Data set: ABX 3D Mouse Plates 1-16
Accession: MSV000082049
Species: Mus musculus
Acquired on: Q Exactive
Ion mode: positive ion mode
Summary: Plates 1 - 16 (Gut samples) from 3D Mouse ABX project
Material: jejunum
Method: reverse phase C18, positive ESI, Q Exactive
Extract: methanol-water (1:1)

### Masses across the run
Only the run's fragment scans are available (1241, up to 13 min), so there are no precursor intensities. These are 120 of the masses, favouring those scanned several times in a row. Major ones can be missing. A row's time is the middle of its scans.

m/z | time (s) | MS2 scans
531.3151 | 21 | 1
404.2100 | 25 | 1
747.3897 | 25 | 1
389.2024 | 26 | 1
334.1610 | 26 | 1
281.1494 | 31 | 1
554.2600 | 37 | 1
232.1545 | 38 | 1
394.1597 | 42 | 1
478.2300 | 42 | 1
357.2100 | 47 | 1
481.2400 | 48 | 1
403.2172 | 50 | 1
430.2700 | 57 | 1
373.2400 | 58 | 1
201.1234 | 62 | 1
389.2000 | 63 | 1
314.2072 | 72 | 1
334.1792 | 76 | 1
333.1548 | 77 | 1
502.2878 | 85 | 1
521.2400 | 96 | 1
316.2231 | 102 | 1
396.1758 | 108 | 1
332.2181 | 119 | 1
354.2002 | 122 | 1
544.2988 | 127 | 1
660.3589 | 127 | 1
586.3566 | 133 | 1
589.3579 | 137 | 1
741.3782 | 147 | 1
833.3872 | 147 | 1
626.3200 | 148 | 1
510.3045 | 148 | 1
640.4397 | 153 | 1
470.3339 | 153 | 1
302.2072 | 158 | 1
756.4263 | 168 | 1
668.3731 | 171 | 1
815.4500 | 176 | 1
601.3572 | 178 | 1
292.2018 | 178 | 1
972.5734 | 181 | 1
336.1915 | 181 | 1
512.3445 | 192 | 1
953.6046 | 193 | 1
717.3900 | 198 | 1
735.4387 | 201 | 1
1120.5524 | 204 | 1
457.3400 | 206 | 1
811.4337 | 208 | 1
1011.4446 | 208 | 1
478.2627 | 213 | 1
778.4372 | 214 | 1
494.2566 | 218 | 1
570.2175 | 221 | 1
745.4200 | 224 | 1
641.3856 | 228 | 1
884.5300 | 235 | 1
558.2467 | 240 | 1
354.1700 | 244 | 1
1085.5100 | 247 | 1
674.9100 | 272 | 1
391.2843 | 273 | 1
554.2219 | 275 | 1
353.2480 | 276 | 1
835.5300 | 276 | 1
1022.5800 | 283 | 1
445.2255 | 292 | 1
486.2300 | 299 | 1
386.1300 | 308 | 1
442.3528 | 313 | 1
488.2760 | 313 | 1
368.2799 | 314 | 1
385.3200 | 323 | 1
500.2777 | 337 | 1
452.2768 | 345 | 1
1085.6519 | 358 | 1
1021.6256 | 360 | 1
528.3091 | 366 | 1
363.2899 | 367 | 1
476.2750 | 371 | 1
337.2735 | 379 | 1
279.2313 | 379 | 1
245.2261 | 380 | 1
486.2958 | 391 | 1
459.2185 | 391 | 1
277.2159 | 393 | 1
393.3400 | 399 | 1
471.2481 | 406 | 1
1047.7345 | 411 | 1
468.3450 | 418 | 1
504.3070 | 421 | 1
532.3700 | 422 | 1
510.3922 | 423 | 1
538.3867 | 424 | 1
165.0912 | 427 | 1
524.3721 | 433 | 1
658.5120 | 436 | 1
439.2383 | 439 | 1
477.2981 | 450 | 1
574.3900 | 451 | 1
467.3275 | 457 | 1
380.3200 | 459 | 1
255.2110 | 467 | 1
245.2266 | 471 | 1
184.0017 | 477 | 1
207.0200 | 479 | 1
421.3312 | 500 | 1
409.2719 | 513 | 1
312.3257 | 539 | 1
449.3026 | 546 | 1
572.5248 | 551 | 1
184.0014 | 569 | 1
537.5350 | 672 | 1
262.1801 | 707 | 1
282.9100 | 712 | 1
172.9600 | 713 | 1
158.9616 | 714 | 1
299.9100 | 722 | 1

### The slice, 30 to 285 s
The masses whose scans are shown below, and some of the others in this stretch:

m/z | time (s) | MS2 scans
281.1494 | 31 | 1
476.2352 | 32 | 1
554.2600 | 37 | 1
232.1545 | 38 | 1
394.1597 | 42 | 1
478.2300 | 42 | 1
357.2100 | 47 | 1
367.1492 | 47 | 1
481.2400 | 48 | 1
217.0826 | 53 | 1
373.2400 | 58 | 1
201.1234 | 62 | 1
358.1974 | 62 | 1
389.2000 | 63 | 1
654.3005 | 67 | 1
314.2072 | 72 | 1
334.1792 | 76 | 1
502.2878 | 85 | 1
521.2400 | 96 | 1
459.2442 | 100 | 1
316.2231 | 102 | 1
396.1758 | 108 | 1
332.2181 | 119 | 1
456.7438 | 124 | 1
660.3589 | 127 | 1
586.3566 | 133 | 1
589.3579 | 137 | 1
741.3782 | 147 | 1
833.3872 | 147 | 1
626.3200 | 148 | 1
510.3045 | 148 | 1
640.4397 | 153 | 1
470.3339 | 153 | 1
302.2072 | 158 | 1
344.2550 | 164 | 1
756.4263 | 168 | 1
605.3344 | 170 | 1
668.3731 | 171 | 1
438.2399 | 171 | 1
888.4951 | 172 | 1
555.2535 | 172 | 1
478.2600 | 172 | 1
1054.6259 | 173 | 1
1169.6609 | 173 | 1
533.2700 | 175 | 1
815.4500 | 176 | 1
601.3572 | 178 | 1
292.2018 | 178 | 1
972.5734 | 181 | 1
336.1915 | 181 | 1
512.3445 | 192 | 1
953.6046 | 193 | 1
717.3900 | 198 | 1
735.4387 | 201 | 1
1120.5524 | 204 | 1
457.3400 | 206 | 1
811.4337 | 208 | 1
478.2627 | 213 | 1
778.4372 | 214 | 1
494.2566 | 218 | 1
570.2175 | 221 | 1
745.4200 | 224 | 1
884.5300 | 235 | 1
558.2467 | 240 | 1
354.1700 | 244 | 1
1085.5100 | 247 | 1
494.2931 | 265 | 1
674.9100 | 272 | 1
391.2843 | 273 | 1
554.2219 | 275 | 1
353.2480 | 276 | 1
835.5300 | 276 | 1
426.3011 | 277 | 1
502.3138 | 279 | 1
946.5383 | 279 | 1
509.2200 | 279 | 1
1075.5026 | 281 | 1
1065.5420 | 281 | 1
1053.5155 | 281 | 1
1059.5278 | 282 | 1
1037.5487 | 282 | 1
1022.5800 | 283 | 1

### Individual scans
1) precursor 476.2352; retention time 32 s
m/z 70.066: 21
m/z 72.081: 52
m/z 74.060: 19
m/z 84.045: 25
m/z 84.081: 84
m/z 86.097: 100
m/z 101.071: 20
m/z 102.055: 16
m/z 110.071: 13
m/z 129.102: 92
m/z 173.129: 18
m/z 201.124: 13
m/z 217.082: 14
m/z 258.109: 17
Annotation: Ion formula C19H34N5O9+; adduct and structure open. (p = 0.91).
Peak formulas, by exact mass:
  258.109: C10H16N3O5+
  217.082: C8H13N2O5+
  201.124: C9H17N2O3+
  173.129: C8H17N2O2+
  110.071: C5H8N3+
  102.055: C4H8NO2+
  101.071: C4H9N2O+
  86.097: C5H12N+
  84.081: C5H10N+
  84.045: C4H6NO+
  74.060: C3H8NO+
  72.081: C4H10N+
  70.066: C4H8N+

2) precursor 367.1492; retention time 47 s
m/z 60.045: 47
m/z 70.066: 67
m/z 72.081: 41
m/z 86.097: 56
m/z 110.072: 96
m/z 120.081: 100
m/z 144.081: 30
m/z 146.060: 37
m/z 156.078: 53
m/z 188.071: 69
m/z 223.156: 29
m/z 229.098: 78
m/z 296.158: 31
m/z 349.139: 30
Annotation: Likely formula C17H22N2O7 ([M+H]+, ion C17H23N2O7+). (p = 0.96).
Possible structures for C17H22N2O7 [M+H]+ (probability):
  1-beta-D-Glucopyranosyl-L-tryptophan, NC(Cc1cn(C2OC(CO)C(O)C(O)C2O)c2ccccc12)C(=O)O 0.09
  Tryptophan 2-C-mannoside, NC(Cc1c(C2OC(CO)C(O)C(O)C2O)[nH]c2ccccc12)C(=O)O 0.06
  something else 0.85
Peak formulas, by exact mass:
  349.139: C17H21N2O6+ loss of H2O
  229.098: C13H13N2O2+ loss of C4H10O5
  223.156: C13H21NO2+•
  188.071: C11H10NO2+ loss of C6H13NO5
  146.060: C9H8NO+
  144.081: C10H10N+
  120.081: C8H10N+
  86.097: C5H12N+
  72.081: C4H10N+
  70.066: C4H8N+
  60.045: C2H6NO+

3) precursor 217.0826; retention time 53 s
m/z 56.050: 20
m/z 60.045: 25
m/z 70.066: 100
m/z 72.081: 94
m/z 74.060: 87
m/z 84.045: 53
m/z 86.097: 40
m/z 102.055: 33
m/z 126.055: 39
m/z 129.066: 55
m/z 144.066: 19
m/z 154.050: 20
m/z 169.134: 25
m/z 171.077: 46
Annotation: Ion formula C8H13N2O5+; adduct and structure open. (p = 0.96).
Peak formulas, by exact mass:
  171.077: C7H11N2O3+ loss of CH2O2
  154.050: C7H8NO3+ loss of CH5NO2
  144.066: C6H10NO3+ loss of C2H3NO2
  129.066: C5H9N2O2+ loss of C3H4O3
  126.055: C6H8NO2+ loss of C2H5NO3
  102.055: C4H8NO2+ loss of C4H5NO3
  86.097: C5H12N+ loss of C3HNO5
  84.045: C4H6NO+ loss of C4H7NO4
  74.060: C3H8NO+ loss of C5H5NO4
  72.081: C4H10N+ loss of C4H3NO5
  70.066: C4H8N+ loss of C4H5NO5
  60.045: C2H6NO+ loss of C6H7NO4
  56.050: C3H6N+ loss of C5H7NO5

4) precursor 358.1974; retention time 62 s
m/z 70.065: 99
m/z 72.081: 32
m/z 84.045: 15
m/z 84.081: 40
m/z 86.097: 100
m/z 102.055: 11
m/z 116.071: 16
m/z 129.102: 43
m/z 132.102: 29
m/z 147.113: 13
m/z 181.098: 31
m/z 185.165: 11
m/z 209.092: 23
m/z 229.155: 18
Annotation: Likely formula C16H27N3O6 ([M+H]+, ion C16H28N3O6+). (p = 0.97). Likely class: Carboxylic acids and derivatives.
Possible structures for C16H27N3O6 [M+H]+ (probability):
  Pro-Glu-Ile, CCC(C)C(NC(=O)C(CCC(=O)O)NC(=O)C1CCCN1)C(=O)O 0.12
  Glu-Ile-Pro, CCC(C)C(NC(=O)C(N)CCC(=O)O)C(=O)N1CCCC1C(=O)O 0.03
  something else 0.85
Peak formulas, by exact mass:
  229.155: C11H21N2O3+ loss of C5H7NO3
  209.092: C10H13N2O3+ loss of C6H15NO3
  185.165: C10H21N2O+ loss of C6H7NO5
  181.098: C9H13N2O2+ loss of C7H15NO4
  147.113: C6H15N2O2+
  132.102: C6H14NO2+
  116.071: C5H10NO2+
  102.055: C4H8NO2+
  86.097: C5H12N+
  84.081: C5H10N+
  84.045: C4H6NO+
  72.081: C4H10N+
  70.065: C4H8N+

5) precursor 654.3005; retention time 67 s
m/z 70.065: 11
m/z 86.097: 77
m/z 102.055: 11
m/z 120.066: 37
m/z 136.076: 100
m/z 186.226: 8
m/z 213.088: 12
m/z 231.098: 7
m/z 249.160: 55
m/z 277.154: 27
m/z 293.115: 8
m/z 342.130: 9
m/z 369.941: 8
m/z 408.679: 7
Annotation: Likely formula C29H43N5O12 ([M+H]+, ion C29H44N5O12+). (p = 0.97).
Possible structures for C29H43N5O12 [M+H]+ (probability):
  CC(C)CC(N)C(=O)NC(Cc1ccc(O)cc1)C(=O)NC(CCC(=O)O)C(=O)NC(CCC(=O)O)C(=O)NC(C(=O)O)C(C)O (in silico) 0.16
  something else 0.84
Peak formulas, by exact mass:
  342.130: C14H20N3O7+
  293.115: C14H17N2O5+
  277.154: C15H21N2O3+
  249.160: C14H21N2O2+
  231.098: C9H15N2O5+
  213.088: C9H13N2O4+
  136.076: C8H10NO+
  120.066: C4H10NO3+
  102.055: C4H8NO2+
  86.097: C5H12N+
  70.065: C4H8N+

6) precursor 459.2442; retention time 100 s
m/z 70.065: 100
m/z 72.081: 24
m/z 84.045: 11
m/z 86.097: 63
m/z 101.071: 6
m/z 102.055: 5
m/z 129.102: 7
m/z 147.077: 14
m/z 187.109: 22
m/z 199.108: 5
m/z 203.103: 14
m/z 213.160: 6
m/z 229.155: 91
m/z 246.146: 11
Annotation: Likely formula C20H34N4O8 ([M+H]+, ion C20H35N4O8+). (p = 0.97).
Possible structures for C20H34N4O8 [M+H]+ (probability):
  CCC(C)C(NC(=O)C1CCCN1C(=O)C(CCC(=O)O)NC(=O)C(N)C(C)O)C(=O)O (in silico) 0.11
  CC(C)CC(NC(=O)C1CCCN1C(=O)C(CCC(=O)O)NC(=O)C(N)C(C)O)C(=O)O (in silico) 0.03
  something else 0.86
Peak formulas, by exact mass:
  246.146: C10H20N3O4+
  229.155: C11H21N2O3+
  213.160: C11H21N2O2+
  203.103: C8H15N2O4+
  199.108: C9H15N2O3+
  187.109: C8H15N2O3+
  147.077: C5H11N2O3+
  102.055: C4H8NO2+
  101.071: C4H9N2O+
  86.097: C5H12N+
  84.045: C4H6NO+
  72.081: C4H10N+
  70.065: C4H8N+

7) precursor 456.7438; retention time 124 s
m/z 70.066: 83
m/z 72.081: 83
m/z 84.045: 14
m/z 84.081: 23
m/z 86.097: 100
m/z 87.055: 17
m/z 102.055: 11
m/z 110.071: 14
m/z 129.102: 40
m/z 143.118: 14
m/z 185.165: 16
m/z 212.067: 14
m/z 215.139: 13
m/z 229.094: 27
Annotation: Low-mass fragments fit 143.118 C7H15N2O+, 110.071 C5H8N3+, 102.055 C4H8NO2+, 87.055 C3H7N2O+, 86.097 C5H12N+, 84.081 C5H10N+, 84.045 C4H6NO+, 72.081 C4H10N+, 70.066 C4H8N+. Possible markers: 84.081 (lysine or pipecolate immonium), 70.066 (proline immonium). No formula scored well. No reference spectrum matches.

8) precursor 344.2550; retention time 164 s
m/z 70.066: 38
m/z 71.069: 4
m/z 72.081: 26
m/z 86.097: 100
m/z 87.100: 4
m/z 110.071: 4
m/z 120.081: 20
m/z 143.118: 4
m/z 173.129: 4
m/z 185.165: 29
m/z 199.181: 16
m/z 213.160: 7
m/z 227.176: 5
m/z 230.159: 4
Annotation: Likely formula C17H33N3O4 ([M+H]+, ion C17H34N3O4+). (p = 0.93).
Peak formulas, by exact mass:
  227.176: C12H23N2O2+ loss of C5H11NO2
  213.160: C11H21N2O2+ loss of C6H13NO2
  199.181: C11H23N2O+ loss of C6H11NO3
  185.165: C10H21N2O+ loss of C7H13NO3
  173.129: C8H17N2O2+ loss of C9H17NO2
  143.118: C7H15N2O+
  120.081: C8H10N+
  110.071: C5H8N3+
  86.097: C5H12N+
  72.081: C4H10N+
  70.066: C4H8N+

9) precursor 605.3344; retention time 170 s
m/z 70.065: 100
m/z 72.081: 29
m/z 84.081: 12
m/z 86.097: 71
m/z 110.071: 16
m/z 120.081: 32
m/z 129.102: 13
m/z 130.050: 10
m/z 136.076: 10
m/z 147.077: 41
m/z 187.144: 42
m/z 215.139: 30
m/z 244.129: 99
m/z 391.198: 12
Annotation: Low-mass fragments fit 147.077 C5H11N2O3+, 136.076 C8H10NO+, 130.050 C5H8NO3+, 120.081 C8H10N+, 110.071 C5H8N3+, 86.097 C5H12N+, 84.081 C5H10N+, 72.081 C4H10N+, 70.065 C4H8N+. Possible markers: 120.081 (phenylalanine immonium), 110.071 (histidine immonium), 86.097 (leucine or isoleucine immonium). No formula scored well. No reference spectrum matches.

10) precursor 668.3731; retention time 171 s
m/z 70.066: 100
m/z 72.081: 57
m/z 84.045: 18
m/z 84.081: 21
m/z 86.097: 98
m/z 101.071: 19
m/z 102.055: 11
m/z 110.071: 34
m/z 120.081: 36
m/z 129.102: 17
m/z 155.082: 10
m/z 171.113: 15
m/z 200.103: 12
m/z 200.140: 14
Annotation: Low-mass fragments fit 171.113 C8H15N2O2+, 155.082 C7H11N2O2+, 120.081 C8H10N+, 110.071 C5H8N3+, 102.055 C4H8NO2+, 101.071 C4H9N2O+, 86.097 C5H12N+, 84.081 C5H10N+, 84.045 C4H6NO+, 72.081 C4H10N+, 70.066 C4H8N+. Possible markers: 120.081 (phenylalanine immonium), 110.071 (histidine immonium), 86.097 (leucine or isoleucine immonium). No formula scored well. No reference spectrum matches.

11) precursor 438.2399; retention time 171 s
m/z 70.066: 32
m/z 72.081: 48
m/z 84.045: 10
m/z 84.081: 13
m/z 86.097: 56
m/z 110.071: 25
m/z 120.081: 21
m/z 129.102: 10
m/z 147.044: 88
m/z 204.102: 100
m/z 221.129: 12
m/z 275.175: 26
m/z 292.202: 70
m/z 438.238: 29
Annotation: Tentatively Dicoumaroyl Spermidine, O=C(C=Cc1ccc(O)cc1)NCCCCNCCCNC(=O)C=Cc1ccc(O)cc1 (C25H31N3O4, [M+H]+). (p = 0.50).
Possible structures for C25H31N3O4 [M+H]+ (probability):
  Dicoumaroyl Spermidine, O=C(C=Cc1ccc(O)cc1)NCCCCNCCCNC(=O)C=Cc1ccc(O)cc1 0.50
  O=C1CC(c2ccc(O)cc2)NCCCN(C(=O)C=Cc2ccc(O)cc2)CCCCN1 0.09
  O=C1CC(c2ccc(O)cc2)NCCCCN(C(=O)C=Cc2ccc(O)cc2)CCCN1 (in silico) 0.03
  something else 0.38
Peak formulas, by exact mass:
  438.238: C25H32N3O4+ (precursor)
  292.202: C16H26N3O2+ loss of C9H6O2
  275.175: C16H23N2O2+ loss of C9H9NO2
  221.129: C12H17N2O2+
  204.102: C12H14NO2+
  147.044: C9H7O2+
  120.081: C8H10N+
  110.071: C5H8N3+
  86.097: C5H12N+
  84.081: C5H10N+
  84.045: C4H6NO+
  72.081: C4H10N+
  70.066: C4H8N+

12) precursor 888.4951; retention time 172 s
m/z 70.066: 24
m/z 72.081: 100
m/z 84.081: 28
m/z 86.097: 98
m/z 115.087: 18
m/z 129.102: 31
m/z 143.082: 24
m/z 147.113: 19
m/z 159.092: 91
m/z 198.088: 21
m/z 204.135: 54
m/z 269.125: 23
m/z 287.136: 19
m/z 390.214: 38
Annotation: Best ion formula, uncertain: C41H66N11O11+. (p = 0.65).
Peak formulas, by exact mass:
  204.135: C8H18N3O3+
  198.088: C8H12N3O3+
  159.092: C10H11N2+
  147.113: C6H15N2O2+
  143.082: C6H11N2O2+
  115.087: C5H11N2O+
  86.097: C5H12N+
  84.081: C5H10N+
  72.081: C4H10N+
  70.066: C4H8N+

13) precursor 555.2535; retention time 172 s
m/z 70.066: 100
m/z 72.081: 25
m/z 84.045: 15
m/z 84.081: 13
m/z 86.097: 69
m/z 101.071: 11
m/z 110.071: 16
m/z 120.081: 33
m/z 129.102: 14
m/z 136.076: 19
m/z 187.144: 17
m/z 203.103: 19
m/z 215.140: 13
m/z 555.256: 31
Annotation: Low-mass fragments fit 136.076 C8H10NO+, 120.081 C8H10N+, 110.071 C5H8N3+, 101.071 C4H9N2O+, 86.097 C5H12N+, 84.081 C5H10N+, 84.045 C4H6NO+, 72.081 C4H10N+, 70.066 C4H8N+. Possible markers: 136.076 (tyrosine immonium), 120.081 (phenylalanine immonium), 110.071 (histidine immonium). No formula scored well. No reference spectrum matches.

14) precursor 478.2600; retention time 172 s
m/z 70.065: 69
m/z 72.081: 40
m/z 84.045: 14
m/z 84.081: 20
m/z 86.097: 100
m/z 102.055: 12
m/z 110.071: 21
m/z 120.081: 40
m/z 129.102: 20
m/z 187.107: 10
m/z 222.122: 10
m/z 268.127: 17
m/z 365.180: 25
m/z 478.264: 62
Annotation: Low-mass fragments fit 120.081 C8H10N+, 110.071 C5H8N3+, 102.055 C4H8NO2+, 86.097 C5H12N+, 84.081 C5H10N+, 84.045 C4H6NO+, 72.081 C4H10N+, 70.065 C4H8N+. Possible markers: 120.081 (phenylalanine immonium), 110.071 (histidine immonium), 86.097 (leucine or isoleucine immonium). No formula scored well. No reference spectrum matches.

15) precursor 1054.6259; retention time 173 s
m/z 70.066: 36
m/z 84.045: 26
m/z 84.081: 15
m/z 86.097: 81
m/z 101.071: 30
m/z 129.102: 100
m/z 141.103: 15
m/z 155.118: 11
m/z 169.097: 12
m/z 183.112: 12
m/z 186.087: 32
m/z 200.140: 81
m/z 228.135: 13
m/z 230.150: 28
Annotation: Low-mass fragments fit 155.118 C8H15N2O+, 141.103 C7H13N2O+, 101.071 C4H9N2O+, 86.097 C5H12N+, 84.081 C5H10N+, 84.045 C4H6NO+, 70.066 C4H8N+. Possible markers: 86.097 (leucine or isoleucine immonium), 84.081 (lysine or pipecolate immonium), 84.045 (glutamate or glutamine fragment). No formula scored well. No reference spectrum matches.

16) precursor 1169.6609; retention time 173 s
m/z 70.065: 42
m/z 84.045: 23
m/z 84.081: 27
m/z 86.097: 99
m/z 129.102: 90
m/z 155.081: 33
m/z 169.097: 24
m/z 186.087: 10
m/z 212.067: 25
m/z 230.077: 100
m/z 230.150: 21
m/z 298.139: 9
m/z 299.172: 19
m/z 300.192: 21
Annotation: Best ion formula, uncertain: C52H94N10NaO18+. Another ion of the same compound would help confirm this. (p = 0.66).
Peak formulas, by exact mass:
  230.150: C10H20N3O3+
  212.067: C8H10N3O4+
  186.087: C7H12N3O3+
  169.097: C8H13N2O2+
  155.081: C7H11N2O2+
  86.097: C5H12N+
  84.081: C5H10N+
  84.045: C4H6NO+
  70.065: C4H8N+

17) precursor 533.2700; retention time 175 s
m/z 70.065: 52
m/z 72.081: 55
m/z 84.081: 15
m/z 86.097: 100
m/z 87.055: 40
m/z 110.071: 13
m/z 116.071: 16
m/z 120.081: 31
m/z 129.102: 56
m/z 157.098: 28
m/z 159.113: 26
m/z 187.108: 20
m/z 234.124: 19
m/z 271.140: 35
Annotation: Tentatively CC(C)C(NC(=O)CN)C(=O)NC(CC(N)=O)C(=O)NC(Cc1ccccc1)C(=O)N1CCCC1C(=O)O or a related isomer (C25H36N6O7, [M+H]+). (p = 0.56).
Peak formulas, by exact mass:
  271.140: C11H19N4O4+
  234.124: C12H16N3O2+
  187.108: C8H15N2O3+
  159.113: C7H15N2O2+
  157.098: C7H13N2O2+
  120.081: C8H10N+
  116.071: C5H10NO2+
  110.071: C5H8N3+
  87.055: C3H7N2O+
  86.097: C5H12N+
  84.081: C5H10N+
  72.081: C4H10N+
  70.065: C4H8N+

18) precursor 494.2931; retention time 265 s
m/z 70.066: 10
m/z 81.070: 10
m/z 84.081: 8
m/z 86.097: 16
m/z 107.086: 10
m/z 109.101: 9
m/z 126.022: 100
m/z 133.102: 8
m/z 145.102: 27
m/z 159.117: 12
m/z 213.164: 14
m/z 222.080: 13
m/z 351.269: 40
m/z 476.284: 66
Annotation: Ion formula C27H44NO5S+; adduct and structure open. (p = 0.98).
Peak formulas, by exact mass:
  476.284: C27H42NO4S+ loss of H2O
  351.269: C25H35O+
  222.080: C8H16NO4S+
  213.164: C16H21+
  159.117: C12H15+
  145.102: C11H13+
  133.102: C10H13+
  126.022: C2H8NO3S+
  109.101: C8H13+
  107.086: C8H11+
  86.097: C5H12N+
  84.081: C5H10N+
  81.070: C6H9+
  70.066: C4H8N+

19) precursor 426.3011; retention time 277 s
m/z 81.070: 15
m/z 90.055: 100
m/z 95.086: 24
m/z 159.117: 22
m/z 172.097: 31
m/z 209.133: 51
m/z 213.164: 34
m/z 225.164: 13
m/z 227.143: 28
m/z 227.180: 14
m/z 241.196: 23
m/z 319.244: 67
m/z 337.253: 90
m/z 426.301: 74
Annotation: Likely formula C27H43NO5 ([M+H-2H2O]+, ion C27H40NO3+). (p = 0.92).
Peak formulas, by exact mass:
  426.301: C27H40NO3+ (precursor)
  337.253: C24H33O+ loss of C3H7NO2
  241.196: C18H25+ loss of C9H15NO3
  227.180: C17H23+ loss of C10H17NO3
  227.143: C16H19O+ loss of C11H21NO2
  225.164: C17H21+
  213.164: C16H21+
  209.133: C16H17+
  172.097: C8H14NO3+
  159.117: C12H15+
  95.086: C7H11+
  90.055: C3H8NO2+
  81.070: C6H9+

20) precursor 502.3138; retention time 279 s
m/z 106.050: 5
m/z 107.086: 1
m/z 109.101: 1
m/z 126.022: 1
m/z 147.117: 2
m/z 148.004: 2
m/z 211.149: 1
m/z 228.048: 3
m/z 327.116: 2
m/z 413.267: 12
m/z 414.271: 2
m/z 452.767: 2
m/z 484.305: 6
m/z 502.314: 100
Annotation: Likely formula C27H45NO6 ([M+Na]+, ion C27H45NNaO6+). (p = 0.73). Likely class: Steroids and steroid derivatives.
Possible structures for C27H45NO6 [M+Na]+ (probability):
  Ala-CA, CC(NC(=O)CCC(C)C1CCC2C3C(O)CC4CC(O)CCC4(C)C3CC(O)C12C)C(=O)O 0.08
  CCNC(=O)CCC(C)C1CCC2C3C(O)CC4CC(O)(C(=O)O)CCC4(C)C3CC(O)C12C 0.04
  COC(=O)CNC(=O)CCC(C)C1CCC2C3C(O)CC4CC(O)CCC4(C)C3CC(O)C12C (in silico) 0.03
  something else 0.85
Peak formulas, by exact mass:
  502.314: C27H45NNaO6+ (precursor)
  484.305: C27H43NNaO5+ loss of H2O
  413.267: C24H38NaO4+ loss of C3H7NO2
  228.048: C7H11NNaO6+
  211.149: C16H19+
  147.117: C11H15+
  109.101: C8H13+
  107.086: C8H11+
  106.050: C3H8NO3+

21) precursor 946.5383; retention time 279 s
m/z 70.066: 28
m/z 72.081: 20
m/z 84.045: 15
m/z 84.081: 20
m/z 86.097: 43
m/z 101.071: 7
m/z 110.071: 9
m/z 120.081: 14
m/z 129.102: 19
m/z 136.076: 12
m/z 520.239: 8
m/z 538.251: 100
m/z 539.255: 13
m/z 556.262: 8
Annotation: Low-mass fragments fit 136.076 C8H10NO+, 120.081 C8H10N+, 110.071 C5H8N3+, 101.071 C4H9N2O+, 86.097 C5H12N+, 84.081 C5H10N+, 84.045 C4H6NO+, 72.081 C4H10N+, 70.066 C4H8N+. Possible markers: 86.097 (leucine or isoleucine immonium), 84.081 (lysine or pipecolate immonium), 84.045 (glutamate or glutamine fragment). No formula scored well. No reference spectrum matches.

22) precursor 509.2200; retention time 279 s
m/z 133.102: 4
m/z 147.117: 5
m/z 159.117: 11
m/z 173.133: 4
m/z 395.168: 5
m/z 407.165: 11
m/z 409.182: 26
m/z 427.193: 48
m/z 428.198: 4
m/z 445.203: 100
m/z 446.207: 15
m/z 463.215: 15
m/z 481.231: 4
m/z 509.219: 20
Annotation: Losses from the precursor: CH2O2 to 463.215, CH2O2 + H2O to 445.203. Low-mass fragments fit 159.117 C12H15+, 147.117 C11H15+. No formula scored well. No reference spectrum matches.

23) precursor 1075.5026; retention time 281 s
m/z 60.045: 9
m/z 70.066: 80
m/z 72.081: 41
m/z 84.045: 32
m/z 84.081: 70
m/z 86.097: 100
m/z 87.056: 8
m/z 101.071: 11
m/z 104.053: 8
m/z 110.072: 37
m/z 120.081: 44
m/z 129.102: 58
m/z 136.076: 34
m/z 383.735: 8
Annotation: Low-mass fragments fit 136.076 C8H10NO+, 120.081 C8H10N+, 110.072 C5H8N3+, 101.071 C4H9N2O+, 87.056 C3H7N2O+, 86.097 C5H12N+, 84.081 C5H10N+, 84.045 C4H6NO+, 72.081 C4H10N+, 70.066 C4H8N+, 60.045 C2H6NO+. Possible markers: 136.076 (tyrosine immonium), 120.081 (phenylalanine immonium), 110.072 (histidine immonium). No formula scored well. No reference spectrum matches.

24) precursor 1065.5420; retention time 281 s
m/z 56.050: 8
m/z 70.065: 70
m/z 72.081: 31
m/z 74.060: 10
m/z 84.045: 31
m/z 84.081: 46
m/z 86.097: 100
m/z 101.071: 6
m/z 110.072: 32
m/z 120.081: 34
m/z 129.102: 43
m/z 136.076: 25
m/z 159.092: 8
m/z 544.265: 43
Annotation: Low-mass fragments fit 159.092 C10H11N2+, 136.076 C8H10NO+, 120.081 C8H10N+, 110.072 C5H8N3+, 101.071 C4H9N2O+, 86.097 C5H12N+, 84.081 C5H10N+, 84.045 C4H6NO+, 74.060 C3H8NO+, 72.081 C4H10N+, 70.065 C4H8N+, 56.050 C3H6N+. Possible markers: 136.076 (tyrosine immonium), 120.081 (phenylalanine immonium), 110.072 (histidine immonium). No formula scored well. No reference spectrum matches.

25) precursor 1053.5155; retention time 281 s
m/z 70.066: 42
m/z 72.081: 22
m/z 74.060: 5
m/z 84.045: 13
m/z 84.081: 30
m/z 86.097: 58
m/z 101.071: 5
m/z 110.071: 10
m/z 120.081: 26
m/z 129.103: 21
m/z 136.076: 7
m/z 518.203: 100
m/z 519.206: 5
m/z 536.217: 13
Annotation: Low-mass fragments fit 136.076 C8H10NO+, 120.081 C8H10N+, 110.071 C5H8N3+, 101.071 C4H9N2O+, 86.097 C5H12N+, 84.081 C5H10N+, 84.045 C4H6NO+, 74.060 C3H8NO+, 72.081 C4H10N+, 70.066 C4H8N+. Possible markers: 120.081 (phenylalanine immonium), 86.097 (leucine or isoleucine immonium), 84.081 (lysine or pipecolate immonium). No formula scored well. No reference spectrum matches.

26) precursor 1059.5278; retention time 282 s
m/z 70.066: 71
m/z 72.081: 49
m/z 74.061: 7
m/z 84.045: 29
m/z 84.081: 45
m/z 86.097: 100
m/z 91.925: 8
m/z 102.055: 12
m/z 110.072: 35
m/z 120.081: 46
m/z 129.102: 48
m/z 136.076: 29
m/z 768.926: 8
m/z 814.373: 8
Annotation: Low-mass fragments fit 136.076 C8H10NO+, 120.081 C8H10N+, 110.072 C5H8N3+, 102.055 C4H8NO2+, 86.097 C5H12N+, 84.081 C5H10N+, 84.045 C4H6NO+, 74.061 C3H8NO+, 72.081 C4H10N+, 70.066 C4H8N+. Possible markers: 136.076 (tyrosine immonium), 120.081 (phenylalanine immonium), 110.072 (histidine immonium). No formula scored well. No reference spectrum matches.

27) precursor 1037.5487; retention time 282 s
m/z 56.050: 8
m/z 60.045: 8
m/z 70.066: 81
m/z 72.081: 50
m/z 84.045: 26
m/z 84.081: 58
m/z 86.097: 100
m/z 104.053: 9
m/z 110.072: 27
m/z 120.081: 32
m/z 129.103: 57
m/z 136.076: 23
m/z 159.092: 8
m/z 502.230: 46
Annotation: Low-mass fragments fit 159.092 C10H11N2+, 136.076 C8H10NO+, 120.081 C8H10N+, 110.072 C5H8N3+, 86.097 C5H12N+, 84.081 C5H10N+, 84.045 C4H6NO+, 72.081 C4H10N+, 70.066 C4H8N+, 60.045 C2H6NO+, 56.050 C3H6N+. Possible markers: 136.076 (tyrosine immonium), 120.081 (phenylalanine immonium), 110.072 (histidine immonium). No formula scored well. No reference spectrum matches.

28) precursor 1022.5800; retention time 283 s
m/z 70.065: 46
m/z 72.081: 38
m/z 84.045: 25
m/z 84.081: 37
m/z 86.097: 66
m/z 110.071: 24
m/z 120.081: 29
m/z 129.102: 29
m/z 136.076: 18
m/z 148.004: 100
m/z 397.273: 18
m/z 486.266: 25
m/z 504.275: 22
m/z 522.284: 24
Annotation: Low-mass fragments fit 136.076 C8H10NO+, 120.081 C8H10N+, 110.071 C5H8N3+, 86.097 C5H12N+, 84.081 C5H10N+, 84.045 C4H6NO+, 72.081 C4H10N+, 70.065 C4H8N+. Possible markers: 136.076 (tyrosine immonium), 120.081 (phenylalanine immonium), 110.071 (histidine immonium). No formula scored well. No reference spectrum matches.

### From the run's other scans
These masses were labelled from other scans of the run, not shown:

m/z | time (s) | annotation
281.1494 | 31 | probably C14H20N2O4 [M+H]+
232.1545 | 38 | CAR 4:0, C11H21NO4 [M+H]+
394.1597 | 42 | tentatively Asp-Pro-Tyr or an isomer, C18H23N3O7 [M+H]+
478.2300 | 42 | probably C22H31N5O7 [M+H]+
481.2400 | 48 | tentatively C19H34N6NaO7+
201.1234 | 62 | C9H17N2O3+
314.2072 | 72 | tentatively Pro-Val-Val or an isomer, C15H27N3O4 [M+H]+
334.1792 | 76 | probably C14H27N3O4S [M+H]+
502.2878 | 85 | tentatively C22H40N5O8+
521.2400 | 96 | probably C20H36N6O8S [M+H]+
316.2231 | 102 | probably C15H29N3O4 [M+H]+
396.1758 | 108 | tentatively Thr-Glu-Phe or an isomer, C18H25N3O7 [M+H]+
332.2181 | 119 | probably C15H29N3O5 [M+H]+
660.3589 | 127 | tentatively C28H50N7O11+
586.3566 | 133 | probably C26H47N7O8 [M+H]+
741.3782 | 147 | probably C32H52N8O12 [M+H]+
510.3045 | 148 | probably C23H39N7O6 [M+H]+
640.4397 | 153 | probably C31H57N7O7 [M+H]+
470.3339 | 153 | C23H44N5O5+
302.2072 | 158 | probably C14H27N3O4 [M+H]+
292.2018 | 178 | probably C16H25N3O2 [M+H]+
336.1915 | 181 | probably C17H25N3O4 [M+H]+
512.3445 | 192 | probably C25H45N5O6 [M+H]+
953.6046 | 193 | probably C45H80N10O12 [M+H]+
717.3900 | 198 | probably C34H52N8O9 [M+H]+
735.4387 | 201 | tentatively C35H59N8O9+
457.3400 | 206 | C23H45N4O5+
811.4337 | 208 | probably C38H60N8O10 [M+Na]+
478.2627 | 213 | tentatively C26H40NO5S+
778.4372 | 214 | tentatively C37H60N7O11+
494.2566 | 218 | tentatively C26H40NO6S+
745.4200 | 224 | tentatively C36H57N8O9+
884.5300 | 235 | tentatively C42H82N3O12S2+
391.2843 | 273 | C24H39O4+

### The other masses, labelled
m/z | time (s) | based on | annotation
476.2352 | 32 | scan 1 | C19H34N5O9+
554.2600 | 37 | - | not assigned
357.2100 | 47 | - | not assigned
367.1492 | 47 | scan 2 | probably C17H22N2O7 [M+H]+
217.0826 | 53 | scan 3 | C8H13N2O5+
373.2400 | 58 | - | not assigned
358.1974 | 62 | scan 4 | probably C16H27N3O6 [M+H]+
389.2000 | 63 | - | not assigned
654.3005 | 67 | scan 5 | probably C29H43N5O12 [M+H]+
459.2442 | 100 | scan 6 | probably C20H34N4O8 [M+H]+
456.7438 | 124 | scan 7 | not assigned
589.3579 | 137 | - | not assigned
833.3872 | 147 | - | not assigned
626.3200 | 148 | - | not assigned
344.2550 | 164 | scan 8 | probably C17H33N3O4 [M+H]+
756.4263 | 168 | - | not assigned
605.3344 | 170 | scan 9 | not assigned
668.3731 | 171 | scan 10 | not assigned
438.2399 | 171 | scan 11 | tentatively Dicoumaroyl Spermidine, C25H31N3O4 [M+H]+
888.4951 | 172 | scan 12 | tentatively C41H66N11O11+
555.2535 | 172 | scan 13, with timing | probably [M+Na]+ of the molecule that gives 533.2700 (C25H36N6O7)
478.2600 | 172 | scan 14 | not assigned
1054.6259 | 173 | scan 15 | not assigned
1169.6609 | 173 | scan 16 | tentatively C52H94N10NaO18+
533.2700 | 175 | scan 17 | tentatively CC(C)C(NC(=O)CN)C(=O)NC(CC(N)=O)C(=O)NC(Cc1ccccc1)C(=O)N1CCCC1C(=O)O or an isomer, C25H36N6O7 [M+H]+
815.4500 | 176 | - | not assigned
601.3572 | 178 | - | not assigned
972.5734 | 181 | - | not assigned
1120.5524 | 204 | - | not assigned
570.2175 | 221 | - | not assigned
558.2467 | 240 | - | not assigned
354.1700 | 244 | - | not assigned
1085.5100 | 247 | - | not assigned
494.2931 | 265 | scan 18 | C27H44NO5S+
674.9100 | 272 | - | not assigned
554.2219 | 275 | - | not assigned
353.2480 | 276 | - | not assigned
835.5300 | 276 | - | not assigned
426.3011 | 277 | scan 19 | probably C27H43NO5 [M+H-2H2O]+
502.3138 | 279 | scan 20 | probably C27H45NO6 [M+Na]+
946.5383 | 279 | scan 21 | not assigned
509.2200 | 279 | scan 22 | not assigned
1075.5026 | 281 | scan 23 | not assigned
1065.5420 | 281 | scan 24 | not assigned
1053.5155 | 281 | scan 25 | not assigned
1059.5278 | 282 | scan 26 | not assigned
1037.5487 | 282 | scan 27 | not assigned
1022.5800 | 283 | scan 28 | not assigned

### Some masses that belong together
- At 175 s, 2 masses probably come from one molecule, tentatively CC(C)C(NC(=O)CN)C(=O)NC(CC(N)=O)C(=O)NC(Cc1ccccc1)C(=O)N1CCCC1C(=O)O or an isomer (C25H36N6O7): 533.2700 [M+H]+ and 555.2535 [M+Na]+.